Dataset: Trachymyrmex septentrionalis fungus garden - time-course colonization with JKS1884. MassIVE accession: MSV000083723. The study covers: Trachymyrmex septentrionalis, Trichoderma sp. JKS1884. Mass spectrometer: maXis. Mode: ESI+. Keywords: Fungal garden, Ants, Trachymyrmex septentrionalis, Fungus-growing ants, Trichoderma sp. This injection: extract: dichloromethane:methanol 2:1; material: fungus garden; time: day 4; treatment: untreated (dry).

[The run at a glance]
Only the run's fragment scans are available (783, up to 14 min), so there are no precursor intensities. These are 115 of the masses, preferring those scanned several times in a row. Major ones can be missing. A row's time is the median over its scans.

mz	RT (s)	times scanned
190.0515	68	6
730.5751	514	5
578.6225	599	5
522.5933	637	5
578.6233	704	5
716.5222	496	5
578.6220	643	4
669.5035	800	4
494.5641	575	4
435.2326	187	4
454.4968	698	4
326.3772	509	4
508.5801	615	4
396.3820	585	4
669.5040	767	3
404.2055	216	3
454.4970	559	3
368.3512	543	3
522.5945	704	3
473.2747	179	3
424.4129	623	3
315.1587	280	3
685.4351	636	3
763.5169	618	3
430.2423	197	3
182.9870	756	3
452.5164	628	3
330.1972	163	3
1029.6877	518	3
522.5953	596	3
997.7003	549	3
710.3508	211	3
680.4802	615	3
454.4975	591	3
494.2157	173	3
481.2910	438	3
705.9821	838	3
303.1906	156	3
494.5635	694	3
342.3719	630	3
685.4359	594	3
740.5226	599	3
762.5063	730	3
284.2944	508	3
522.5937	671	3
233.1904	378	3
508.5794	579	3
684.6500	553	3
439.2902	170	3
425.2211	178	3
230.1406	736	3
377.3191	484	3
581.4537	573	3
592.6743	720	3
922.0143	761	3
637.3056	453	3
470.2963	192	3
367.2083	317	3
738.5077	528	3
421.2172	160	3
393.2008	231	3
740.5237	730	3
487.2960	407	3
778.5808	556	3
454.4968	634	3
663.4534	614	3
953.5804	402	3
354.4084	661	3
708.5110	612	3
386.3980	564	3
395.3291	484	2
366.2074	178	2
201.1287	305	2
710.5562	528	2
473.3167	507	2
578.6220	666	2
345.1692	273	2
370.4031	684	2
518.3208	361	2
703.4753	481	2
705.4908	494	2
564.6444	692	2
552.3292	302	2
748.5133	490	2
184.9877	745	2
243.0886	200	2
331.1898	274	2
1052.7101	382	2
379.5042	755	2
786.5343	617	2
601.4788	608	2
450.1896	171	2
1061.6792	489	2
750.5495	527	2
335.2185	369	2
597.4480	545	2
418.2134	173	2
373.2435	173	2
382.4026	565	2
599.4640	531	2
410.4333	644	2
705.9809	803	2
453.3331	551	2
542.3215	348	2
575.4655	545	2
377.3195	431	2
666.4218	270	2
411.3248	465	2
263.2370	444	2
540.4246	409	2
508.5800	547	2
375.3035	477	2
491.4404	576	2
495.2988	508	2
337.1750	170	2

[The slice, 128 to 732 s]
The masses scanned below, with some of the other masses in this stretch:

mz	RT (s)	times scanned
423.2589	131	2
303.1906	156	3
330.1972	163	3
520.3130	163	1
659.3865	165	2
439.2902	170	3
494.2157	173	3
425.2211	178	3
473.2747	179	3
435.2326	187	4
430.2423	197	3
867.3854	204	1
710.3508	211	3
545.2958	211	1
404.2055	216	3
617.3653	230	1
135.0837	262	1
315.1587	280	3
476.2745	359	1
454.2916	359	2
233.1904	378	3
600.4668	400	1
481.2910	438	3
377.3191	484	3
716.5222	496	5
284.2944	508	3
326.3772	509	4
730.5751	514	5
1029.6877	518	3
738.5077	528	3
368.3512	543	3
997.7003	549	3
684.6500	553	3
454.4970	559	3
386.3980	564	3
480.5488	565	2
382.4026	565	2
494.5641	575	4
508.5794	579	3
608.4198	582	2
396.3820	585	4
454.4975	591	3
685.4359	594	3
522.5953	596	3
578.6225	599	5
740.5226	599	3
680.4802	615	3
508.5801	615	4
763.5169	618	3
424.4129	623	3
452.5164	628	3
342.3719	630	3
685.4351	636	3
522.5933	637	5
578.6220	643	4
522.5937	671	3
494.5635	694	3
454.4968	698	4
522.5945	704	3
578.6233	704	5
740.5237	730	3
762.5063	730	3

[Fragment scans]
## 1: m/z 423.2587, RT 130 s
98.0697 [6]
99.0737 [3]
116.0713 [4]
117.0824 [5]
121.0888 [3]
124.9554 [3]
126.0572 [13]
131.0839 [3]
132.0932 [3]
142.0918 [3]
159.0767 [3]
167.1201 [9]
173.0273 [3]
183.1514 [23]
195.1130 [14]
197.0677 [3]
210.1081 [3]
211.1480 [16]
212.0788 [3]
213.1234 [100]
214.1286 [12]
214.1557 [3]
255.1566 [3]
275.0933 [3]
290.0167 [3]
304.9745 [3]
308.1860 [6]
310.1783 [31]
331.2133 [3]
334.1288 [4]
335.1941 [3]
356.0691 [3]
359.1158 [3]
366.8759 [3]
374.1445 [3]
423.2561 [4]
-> C21H35N4O5+; most likely C21H34N4O5 as [M+H]+. No structure assigned. Class: Polypeptides.
Chance of each structure for C21H34N4O5 [M+H]+: CC(C)CC(N)C(=O)N1CCCC1C(=O)N1CCCC1C(=O)N1CCCC1C(=O)O (in silico) (0.10); CCC(C)C(N)C(=O)N1CCCC1C(=O)N1CCCC1C(=O)N1CCCC1C(=O)O (in silico) (0.09); other (0.81)
Peak assignments: 310.1783: C15H24N3O4+; 213.1234: C10H17N2O3+; 211.1480: C16H19+; 195.1130: C10H15N2O2+; 116.0713: C5H10NO2+

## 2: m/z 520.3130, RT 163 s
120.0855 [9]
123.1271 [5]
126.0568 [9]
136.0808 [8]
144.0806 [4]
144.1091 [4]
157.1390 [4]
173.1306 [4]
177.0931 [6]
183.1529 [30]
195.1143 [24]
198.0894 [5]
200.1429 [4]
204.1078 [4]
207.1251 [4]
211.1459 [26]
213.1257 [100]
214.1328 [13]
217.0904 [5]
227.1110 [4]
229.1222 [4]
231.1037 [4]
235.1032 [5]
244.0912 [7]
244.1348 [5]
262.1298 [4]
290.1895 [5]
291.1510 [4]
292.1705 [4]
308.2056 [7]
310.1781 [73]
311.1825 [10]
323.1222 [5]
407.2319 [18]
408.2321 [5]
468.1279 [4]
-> C26H42N5O6+; most likely C26H41N5O6 as [M+H]+. No structure assigned. Class: Polypeptides.
Chance of each structure for C26H41N5O6 [M+H]+: CCC(C)C(N)C(=O)N1CCCC1C(=O)N1CCCC1C(=O)N1CCCC1C(=O)N1CCCC1C(=O)O (in silico) (0.12); CC(C)CC(N)C(=O)N1CCCC1C(=O)N1CCCC1C(=O)N1CCCC1C(=O)N1CCCC1C(=O)O (in silico) (0.08); other (0.80)
Peak assignments: 408.2321: C24H30N3O3+; 407.2319: C20H31N4O5+; 310.1781: C15H24N3O4+; 244.1348: C15H18NO2+; 231.1037: C14H15O3+; 213.1257: C10H17N2O3+; 211.1459: C11H19N2O2+; 195.1143: C10H15N2O2+; 177.0931: C11H13O2+; 144.0806: C10H10N+

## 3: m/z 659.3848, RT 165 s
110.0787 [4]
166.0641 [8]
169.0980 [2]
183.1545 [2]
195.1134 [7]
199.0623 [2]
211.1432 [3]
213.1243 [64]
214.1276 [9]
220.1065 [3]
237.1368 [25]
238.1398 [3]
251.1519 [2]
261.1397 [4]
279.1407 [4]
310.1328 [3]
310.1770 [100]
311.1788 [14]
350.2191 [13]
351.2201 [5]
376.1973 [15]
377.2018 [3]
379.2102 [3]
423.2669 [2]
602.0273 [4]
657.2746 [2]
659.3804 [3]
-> [M+H]+ of C32H50N8O7; a weak lead is CC(C)CC(NC(=O)C(Cc1cnc[nH]1)NC(=O)C(N)C(C)C)C(=O)N1CCCC1C(=O)N1CCCC1C(=O)N1CCCC1C(=O)O or something close to it. Class: Polypeptides.
Chance of each structure for C32H50N8O7 [M+H]+: CC(C)CC(NC(=O)C(Cc1cnc[nH]1)NC(=O)C(N)C(C)C)C(=O)N1CCCC1C(=O)N1CCCC1C(=O)N1CCCC1C(=O)O (0.34); CCC(C)C(NC(=O)C(Cc1cnc[nH]1)NC(=O)C(N)C(C)C)C(=O)N1CCCC1C(=O)N1CCCC1C(=O)N1CCCC1C(=O)O (in silico) (0.05); other (0.61)
Peak assignments: 237.1368: C11H17N4O2+; 213.1243: C10H17N2O3+; 195.1134: C10H15N2O2+

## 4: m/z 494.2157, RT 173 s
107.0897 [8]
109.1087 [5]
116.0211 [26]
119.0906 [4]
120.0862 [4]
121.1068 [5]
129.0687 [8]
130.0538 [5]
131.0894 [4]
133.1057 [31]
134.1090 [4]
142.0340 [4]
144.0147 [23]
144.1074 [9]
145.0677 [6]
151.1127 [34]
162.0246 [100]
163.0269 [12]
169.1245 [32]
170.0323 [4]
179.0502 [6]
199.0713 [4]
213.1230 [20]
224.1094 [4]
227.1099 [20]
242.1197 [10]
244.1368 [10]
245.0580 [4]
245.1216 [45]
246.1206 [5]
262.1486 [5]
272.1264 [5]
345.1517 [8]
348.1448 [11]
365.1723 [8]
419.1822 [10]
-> C20H36N3O9S+; most likely C20H35N3O9S as [M+H]+. No structure assigned. Class: Carboxylic acids and derivatives.
Chance of each structure for C20H35N3O9S [M+H]+: NC(CCC(=O)NC(CSC(CCCCCCCO)CC(=O)O)C(=O)NCC(=O)O)C(=O)O (in silico) (0.18); other (0.82)
Peak assignments: 365.1723: C18H25N2O6+; 272.1264: C11H18N3O5+; 262.1486: C12H24NO3S+; 245.1216: C12H21O3S+; 245.0580: C12H9N2O4+; 244.1368: C12H22NO2S+; 224.1094: C15H14NO+; 213.1230: C10H17N2O3+; 199.0713: C8H11N2O4+; 162.0246: C8H6N2S+•; 151.1127: C10H15O+; 133.1057: C7H17S+; 131.0894: C7H15S+

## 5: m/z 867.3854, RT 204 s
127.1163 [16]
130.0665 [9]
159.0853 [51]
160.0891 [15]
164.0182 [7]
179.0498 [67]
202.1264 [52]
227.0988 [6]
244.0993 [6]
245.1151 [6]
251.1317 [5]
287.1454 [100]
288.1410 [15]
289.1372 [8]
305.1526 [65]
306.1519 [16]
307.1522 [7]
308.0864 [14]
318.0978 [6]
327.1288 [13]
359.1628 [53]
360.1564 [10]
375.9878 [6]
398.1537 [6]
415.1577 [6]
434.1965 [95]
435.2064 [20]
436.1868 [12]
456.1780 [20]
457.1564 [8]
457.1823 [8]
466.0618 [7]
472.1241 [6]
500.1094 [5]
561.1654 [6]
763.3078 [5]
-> Ion formula probably C36H63N6O14S2+. This ion alone may not settle the call.
Peak assignments: 244.0993: C14H14NO3+; 202.1264: C10H20NOS+; 164.0182: C8H6NOS+; 159.0853: C8H15OS+; 130.0665: C9H8N+

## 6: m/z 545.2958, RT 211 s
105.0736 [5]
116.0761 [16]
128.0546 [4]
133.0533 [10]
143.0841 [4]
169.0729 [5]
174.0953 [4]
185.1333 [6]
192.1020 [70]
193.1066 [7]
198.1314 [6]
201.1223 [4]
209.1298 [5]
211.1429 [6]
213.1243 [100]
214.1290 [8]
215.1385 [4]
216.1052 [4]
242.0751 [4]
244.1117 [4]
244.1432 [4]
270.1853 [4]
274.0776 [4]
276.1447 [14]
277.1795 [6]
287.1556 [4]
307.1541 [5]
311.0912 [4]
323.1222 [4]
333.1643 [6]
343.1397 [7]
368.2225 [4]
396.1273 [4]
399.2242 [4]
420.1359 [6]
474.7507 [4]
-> Ion formula probably C28H41N4O7+.
Peak assignments: 399.2242: C18H31N4O6+; 276.1447: C12H22NO6+; 244.1117: C18H14N+; 213.1243: C10H17N2O3+; 209.1298: C11H17N2O2+; 192.1020: C11H14NO2+; 185.1333: C14H17+; 169.0729: C6H9N4O2+

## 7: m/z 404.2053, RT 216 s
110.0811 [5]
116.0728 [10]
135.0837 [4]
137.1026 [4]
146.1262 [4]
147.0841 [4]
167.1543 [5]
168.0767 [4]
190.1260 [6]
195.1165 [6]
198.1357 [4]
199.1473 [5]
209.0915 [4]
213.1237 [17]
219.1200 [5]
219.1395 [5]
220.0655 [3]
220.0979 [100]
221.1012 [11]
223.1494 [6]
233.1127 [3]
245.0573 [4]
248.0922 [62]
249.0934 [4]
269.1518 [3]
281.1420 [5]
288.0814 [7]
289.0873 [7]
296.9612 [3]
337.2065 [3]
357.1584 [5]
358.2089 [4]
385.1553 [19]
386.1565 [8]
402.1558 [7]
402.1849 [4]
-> Ion formula probably C22H30NO6+.
Peak assignments: 248.0922: C13H14NO4+; 223.1494: C17H19+; 220.0979: C12H14NO3+; 219.1395: C14H19O2+; 195.1165: C15H15+

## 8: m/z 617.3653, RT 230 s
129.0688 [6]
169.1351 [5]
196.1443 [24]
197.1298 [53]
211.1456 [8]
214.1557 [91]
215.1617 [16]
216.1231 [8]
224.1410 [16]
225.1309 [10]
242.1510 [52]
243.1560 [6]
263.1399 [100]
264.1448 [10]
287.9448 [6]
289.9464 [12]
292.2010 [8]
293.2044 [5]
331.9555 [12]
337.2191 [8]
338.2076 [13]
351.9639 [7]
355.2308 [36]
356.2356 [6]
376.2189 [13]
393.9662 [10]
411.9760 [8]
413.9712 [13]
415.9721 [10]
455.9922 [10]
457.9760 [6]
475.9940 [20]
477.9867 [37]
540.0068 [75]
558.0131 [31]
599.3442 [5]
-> C31H49N6O7+; most likely C31H48N6O7 as [M+H]+. No structure assigned. Class: Polypeptides.
Peak assignments: 376.2189: C15H30N5O6+; 293.2044: C20H25N2+; 263.1399: C14H19N2O3+; 242.1510: C11H20N3O3+; 224.1410: C11H18N3O2+; 214.1557: C10H20N3O2+; 211.1456: C11H19N2O2+; 197.1298: C10H17N2O2+; 169.1351: C9H17N2O+

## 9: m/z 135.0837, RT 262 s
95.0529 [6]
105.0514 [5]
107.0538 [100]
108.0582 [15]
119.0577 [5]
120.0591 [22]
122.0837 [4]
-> Mass differences fit C2H4 to 107.0538. Ranked ion formulas (unconfirmed): C6H15OS+, score 0.21. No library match.

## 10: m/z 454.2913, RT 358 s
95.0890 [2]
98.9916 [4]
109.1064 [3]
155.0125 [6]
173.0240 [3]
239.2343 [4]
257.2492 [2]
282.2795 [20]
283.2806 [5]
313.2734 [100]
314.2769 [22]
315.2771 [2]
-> Level 3: LPE 16:0 | C21H44NO7P | [M+H]+.
Peak assignments: 313.2734: C19H37O3+; 282.2795: C18H36NO+

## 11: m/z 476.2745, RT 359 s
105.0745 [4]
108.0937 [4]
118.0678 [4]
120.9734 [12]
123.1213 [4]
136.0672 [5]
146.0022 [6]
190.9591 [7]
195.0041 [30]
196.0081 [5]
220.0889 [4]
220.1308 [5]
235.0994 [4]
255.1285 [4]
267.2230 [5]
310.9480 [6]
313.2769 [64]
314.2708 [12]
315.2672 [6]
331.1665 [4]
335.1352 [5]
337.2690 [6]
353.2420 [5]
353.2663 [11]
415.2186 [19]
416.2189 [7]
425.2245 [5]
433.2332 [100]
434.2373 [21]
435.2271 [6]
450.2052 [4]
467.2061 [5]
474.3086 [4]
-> Appears at about the same time as scan 10, and the two masses fit one molecule, C21H44NO7P, as [M+H]+ there and [M+Na]+ here. Level 3: C21H44NO7P | [M+Na]+ | LPE 16:0 or isomer. Class: lysophosphatidylethanolamine.
Peak assignments: 433.2332: C19H39NaO7P+; 353.2663: C19H38NaO4+; 313.2769: C19H37O3+; 195.0041: C3H9NaO6P+

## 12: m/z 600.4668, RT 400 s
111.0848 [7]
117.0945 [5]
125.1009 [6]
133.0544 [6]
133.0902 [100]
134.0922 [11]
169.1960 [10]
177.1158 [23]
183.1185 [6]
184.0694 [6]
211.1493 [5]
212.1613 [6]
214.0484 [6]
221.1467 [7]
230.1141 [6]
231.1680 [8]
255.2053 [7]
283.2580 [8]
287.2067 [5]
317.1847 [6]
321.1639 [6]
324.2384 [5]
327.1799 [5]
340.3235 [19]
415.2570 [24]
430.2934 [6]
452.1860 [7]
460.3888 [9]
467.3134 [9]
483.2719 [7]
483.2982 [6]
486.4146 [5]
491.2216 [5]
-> Composition C30H66NO10+; not identified further. Class: Organooxygen compounds.
Peak assignments: 486.4146: C28H56NO5+; 415.2570: C18H39O10+; 327.1799: C17H27O6+; 324.2384: C15H34NO6+; 211.1493: C16H19+; 183.1185: C14H15+; 177.1158: C11H15NO+•; 169.1960: C12H25+

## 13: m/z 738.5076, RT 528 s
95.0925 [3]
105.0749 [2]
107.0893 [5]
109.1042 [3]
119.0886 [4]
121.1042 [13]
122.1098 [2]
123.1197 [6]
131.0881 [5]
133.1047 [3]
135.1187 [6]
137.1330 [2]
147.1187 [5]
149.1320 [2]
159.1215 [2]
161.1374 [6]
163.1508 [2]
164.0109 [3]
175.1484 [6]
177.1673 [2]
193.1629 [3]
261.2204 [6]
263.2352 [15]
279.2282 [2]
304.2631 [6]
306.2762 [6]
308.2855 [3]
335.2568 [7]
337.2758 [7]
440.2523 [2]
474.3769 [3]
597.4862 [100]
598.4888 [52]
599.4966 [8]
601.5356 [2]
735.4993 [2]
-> [M+H]+ of PE 36:5, C41H72NO8P (rule-based lipid annotation). Sum composition; the individual chains are not resolved.
Peak assignments: 598.4888: C38H64NO4+; 337.2758: C21H37O3+; 175.1484: C13H19+

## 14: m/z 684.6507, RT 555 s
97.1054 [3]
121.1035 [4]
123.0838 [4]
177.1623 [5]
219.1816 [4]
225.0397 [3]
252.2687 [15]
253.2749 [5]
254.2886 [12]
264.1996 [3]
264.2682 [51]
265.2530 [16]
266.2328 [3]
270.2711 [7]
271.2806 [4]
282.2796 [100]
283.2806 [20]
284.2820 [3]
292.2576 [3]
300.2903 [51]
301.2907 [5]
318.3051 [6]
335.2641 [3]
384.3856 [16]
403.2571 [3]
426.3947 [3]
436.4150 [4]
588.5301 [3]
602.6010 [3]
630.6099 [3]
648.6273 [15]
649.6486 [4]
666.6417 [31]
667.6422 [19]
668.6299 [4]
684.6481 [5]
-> Tentatively the lipid Cer 42:0;O4 (C42H85NO5, [M+H]+).
Peak assignments: 684.6481: precursor; 666.6417: C42H84NO4+; 384.3856: C24H50NO2+; 300.2903: C18H38NO2+; 282.2796: C18H36NO+; 265.2530: C18H33O+; 264.2682: C18H34N+; 252.2687: C17H34N+

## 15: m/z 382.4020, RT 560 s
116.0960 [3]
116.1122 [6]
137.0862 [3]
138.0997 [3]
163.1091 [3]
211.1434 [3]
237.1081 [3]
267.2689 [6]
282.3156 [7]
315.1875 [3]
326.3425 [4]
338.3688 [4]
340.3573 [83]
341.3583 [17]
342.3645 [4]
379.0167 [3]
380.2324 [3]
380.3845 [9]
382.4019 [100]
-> Mass differences fit C3H6 to 340.3573. Ranked ion formulas (unconfirmed): C25H52NO+, score 0.47. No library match.

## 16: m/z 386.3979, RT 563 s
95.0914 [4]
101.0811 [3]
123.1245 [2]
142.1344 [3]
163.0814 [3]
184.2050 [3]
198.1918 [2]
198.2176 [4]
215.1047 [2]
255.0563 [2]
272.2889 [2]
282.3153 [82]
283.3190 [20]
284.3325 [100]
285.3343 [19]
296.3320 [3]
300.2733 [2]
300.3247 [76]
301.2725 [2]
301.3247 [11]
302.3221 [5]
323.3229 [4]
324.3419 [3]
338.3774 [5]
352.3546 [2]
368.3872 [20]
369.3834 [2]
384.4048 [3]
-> Ion formula probably C24H52NO2+. This ion alone may not settle the call.
Peak assignments: 284.3325: C19H42N+; 282.3153: C19H40N+

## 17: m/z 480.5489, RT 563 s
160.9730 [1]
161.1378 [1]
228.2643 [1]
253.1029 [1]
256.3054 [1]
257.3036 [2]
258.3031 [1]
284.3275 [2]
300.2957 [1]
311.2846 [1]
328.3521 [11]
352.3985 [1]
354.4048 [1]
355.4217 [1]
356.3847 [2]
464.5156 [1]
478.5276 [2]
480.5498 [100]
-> Ion formula probably C33H70N+.

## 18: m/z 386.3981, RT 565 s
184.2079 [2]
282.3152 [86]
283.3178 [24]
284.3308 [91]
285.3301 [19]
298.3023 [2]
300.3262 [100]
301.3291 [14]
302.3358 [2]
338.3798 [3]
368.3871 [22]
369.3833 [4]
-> C24H52NO2+; most likely C24H51NO2 as [M+H]+. No structure assigned.
Peak assignments: 300.3262: C19H42NO+; 284.3308: C19H42N+; 282.3152: C19H40N+

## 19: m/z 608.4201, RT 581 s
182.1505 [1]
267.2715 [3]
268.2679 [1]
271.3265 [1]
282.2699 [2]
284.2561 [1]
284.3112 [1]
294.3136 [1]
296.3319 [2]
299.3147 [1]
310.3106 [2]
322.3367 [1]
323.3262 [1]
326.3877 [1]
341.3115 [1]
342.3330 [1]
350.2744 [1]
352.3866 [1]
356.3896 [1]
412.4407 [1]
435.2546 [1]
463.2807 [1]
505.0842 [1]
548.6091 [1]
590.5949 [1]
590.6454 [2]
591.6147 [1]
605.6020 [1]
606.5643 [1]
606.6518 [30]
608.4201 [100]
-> Ion formula probably C36H60NNaO3P+. This ion alone may not settle the call.

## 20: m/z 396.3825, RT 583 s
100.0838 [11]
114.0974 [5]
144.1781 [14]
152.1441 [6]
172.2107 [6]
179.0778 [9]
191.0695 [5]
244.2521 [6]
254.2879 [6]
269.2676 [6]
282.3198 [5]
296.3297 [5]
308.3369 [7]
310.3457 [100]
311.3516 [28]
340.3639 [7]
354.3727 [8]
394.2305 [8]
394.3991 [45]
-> Ion formula probably C25H50NO2+. A better scan would help confirm this.

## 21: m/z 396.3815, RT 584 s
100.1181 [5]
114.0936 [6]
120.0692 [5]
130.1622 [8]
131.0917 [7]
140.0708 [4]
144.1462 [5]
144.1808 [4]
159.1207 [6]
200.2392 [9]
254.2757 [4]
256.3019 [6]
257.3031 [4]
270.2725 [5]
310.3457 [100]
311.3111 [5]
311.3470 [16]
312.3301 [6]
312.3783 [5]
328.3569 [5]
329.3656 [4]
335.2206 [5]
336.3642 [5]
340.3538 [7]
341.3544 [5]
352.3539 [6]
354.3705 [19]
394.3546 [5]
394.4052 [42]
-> Ion formula probably C25H50NO2+. A better scan would help confirm this.

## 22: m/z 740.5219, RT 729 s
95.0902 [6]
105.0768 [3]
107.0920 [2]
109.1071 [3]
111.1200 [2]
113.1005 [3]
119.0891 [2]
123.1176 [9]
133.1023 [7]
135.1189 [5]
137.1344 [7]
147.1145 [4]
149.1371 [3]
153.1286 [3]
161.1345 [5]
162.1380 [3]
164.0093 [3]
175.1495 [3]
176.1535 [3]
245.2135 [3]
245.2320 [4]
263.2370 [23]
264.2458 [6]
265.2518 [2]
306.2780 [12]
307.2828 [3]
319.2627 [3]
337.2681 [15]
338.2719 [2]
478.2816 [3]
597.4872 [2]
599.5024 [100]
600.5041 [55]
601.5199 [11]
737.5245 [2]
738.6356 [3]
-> Lipid: PE 36:4 (C41H74NO8P, [M+H]+).
Peak assignments: 601.5199: C39H69O4+; 600.5041: C38H66NO4+; 599.5024: C39H67O4+; 263.2370: C18H31O+; 133.1023: C10H13+; 123.1176: C9H15+

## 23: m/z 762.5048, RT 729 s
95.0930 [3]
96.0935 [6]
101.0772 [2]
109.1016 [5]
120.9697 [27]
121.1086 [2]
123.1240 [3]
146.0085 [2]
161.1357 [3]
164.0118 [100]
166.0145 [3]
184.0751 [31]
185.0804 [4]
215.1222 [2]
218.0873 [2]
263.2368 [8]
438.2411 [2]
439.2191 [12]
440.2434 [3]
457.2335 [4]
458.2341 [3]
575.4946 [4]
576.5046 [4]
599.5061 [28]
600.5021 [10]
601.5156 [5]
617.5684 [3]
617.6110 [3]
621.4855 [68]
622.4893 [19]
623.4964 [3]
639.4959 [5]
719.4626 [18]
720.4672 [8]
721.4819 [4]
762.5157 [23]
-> Appears at about the same time as scan 22, and the two masses fit one molecule, C41H74NO8P, as [M+H]+ there and [M+Na]+ here. That would make the ion C41H74NNaO8P+.
Peak assignments: 762.5157: precursor; 719.4626: C39H69NaO8P+; 621.4855: C39H66NaO4+; 576.5046: C36H66NO4+; 120.9697: C2H2O4P+; 109.1016: C8H13+

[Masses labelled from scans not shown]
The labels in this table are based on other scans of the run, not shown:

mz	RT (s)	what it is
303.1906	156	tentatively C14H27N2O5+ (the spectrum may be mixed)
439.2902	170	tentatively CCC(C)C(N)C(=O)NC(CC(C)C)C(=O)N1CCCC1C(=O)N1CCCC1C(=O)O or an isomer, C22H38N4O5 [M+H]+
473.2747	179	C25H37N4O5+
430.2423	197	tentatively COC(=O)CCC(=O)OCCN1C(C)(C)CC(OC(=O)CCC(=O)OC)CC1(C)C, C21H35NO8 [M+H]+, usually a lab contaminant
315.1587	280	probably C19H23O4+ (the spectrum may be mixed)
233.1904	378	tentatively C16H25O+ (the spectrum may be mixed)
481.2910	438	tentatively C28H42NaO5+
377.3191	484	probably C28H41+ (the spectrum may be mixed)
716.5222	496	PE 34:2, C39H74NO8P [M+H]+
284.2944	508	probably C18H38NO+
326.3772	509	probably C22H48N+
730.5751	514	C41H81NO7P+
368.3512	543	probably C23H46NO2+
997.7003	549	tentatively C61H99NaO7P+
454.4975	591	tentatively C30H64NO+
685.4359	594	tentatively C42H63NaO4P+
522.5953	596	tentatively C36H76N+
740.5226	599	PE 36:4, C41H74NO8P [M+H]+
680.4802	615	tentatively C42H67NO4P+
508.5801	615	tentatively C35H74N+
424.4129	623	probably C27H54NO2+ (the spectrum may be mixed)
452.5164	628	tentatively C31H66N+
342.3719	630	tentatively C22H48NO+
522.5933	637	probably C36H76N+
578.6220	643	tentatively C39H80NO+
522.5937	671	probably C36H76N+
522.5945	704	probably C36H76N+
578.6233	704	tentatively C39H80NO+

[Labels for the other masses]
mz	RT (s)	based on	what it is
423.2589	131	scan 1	probably C21H34N4O5 [M+H]+
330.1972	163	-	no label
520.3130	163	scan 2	probably C26H41N5O6 [M+H]+
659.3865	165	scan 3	tentatively CC(C)CC(NC(=O)C(Cc1cnc[nH]1)NC(=O)C(N)C(C)C)C(=O)N1CCCC1C(=O)N1CCCC1C(=O)N1CCCC1C(=O)O or an isomer, C32H50N8O7 [M+H]+
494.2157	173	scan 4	probably C20H35N3O9S [M+H]+
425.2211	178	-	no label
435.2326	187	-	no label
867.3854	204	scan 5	tentatively C36H63N6O14S2+
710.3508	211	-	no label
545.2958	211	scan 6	tentatively C28H41N4O7+
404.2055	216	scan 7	tentatively C22H30NO6+
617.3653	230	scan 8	probably C31H48N6O7 [M+H]+
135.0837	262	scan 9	no label
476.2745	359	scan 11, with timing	probably [M+Na]+ of the molecule that gives 454.2916 (LPE 16:0)
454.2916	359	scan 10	LPE 16:0, C21H44NO7P [M+H]+
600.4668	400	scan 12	C30H66NO10+
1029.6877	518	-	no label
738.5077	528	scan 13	PE 36:5, C41H72NO8P [M+H]+
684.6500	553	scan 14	tentatively Cer 42:0;O4, C42H85NO5 [M+H]+
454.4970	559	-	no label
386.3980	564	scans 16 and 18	probably C24H51NO2 [M+H]+
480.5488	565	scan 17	tentatively C33H70N+
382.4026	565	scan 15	no label
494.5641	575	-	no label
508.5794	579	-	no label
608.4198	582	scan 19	tentatively C36H60NNaO3P+
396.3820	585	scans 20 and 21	tentatively C25H50NO2+
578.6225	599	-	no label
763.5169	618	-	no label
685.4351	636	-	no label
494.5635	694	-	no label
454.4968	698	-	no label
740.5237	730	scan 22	PE 36:4, C41H74NO8P [M+H]+
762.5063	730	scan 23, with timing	probably [M+Na]+ of the molecule that gives 740.5237 (PE 36:4)

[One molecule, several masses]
- At 359 s, 2 masses probably come from one molecule, LPE 16:0 (C21H44NO7P): 454.2916 [M+H]+ and 476.2745 [M+Na]+.
- At 730 s, 2 masses probably come from one molecule, PE 36:4 (C41H74NO8P): 740.5237 [M+H]+ and 762.5063 [M+Na]+.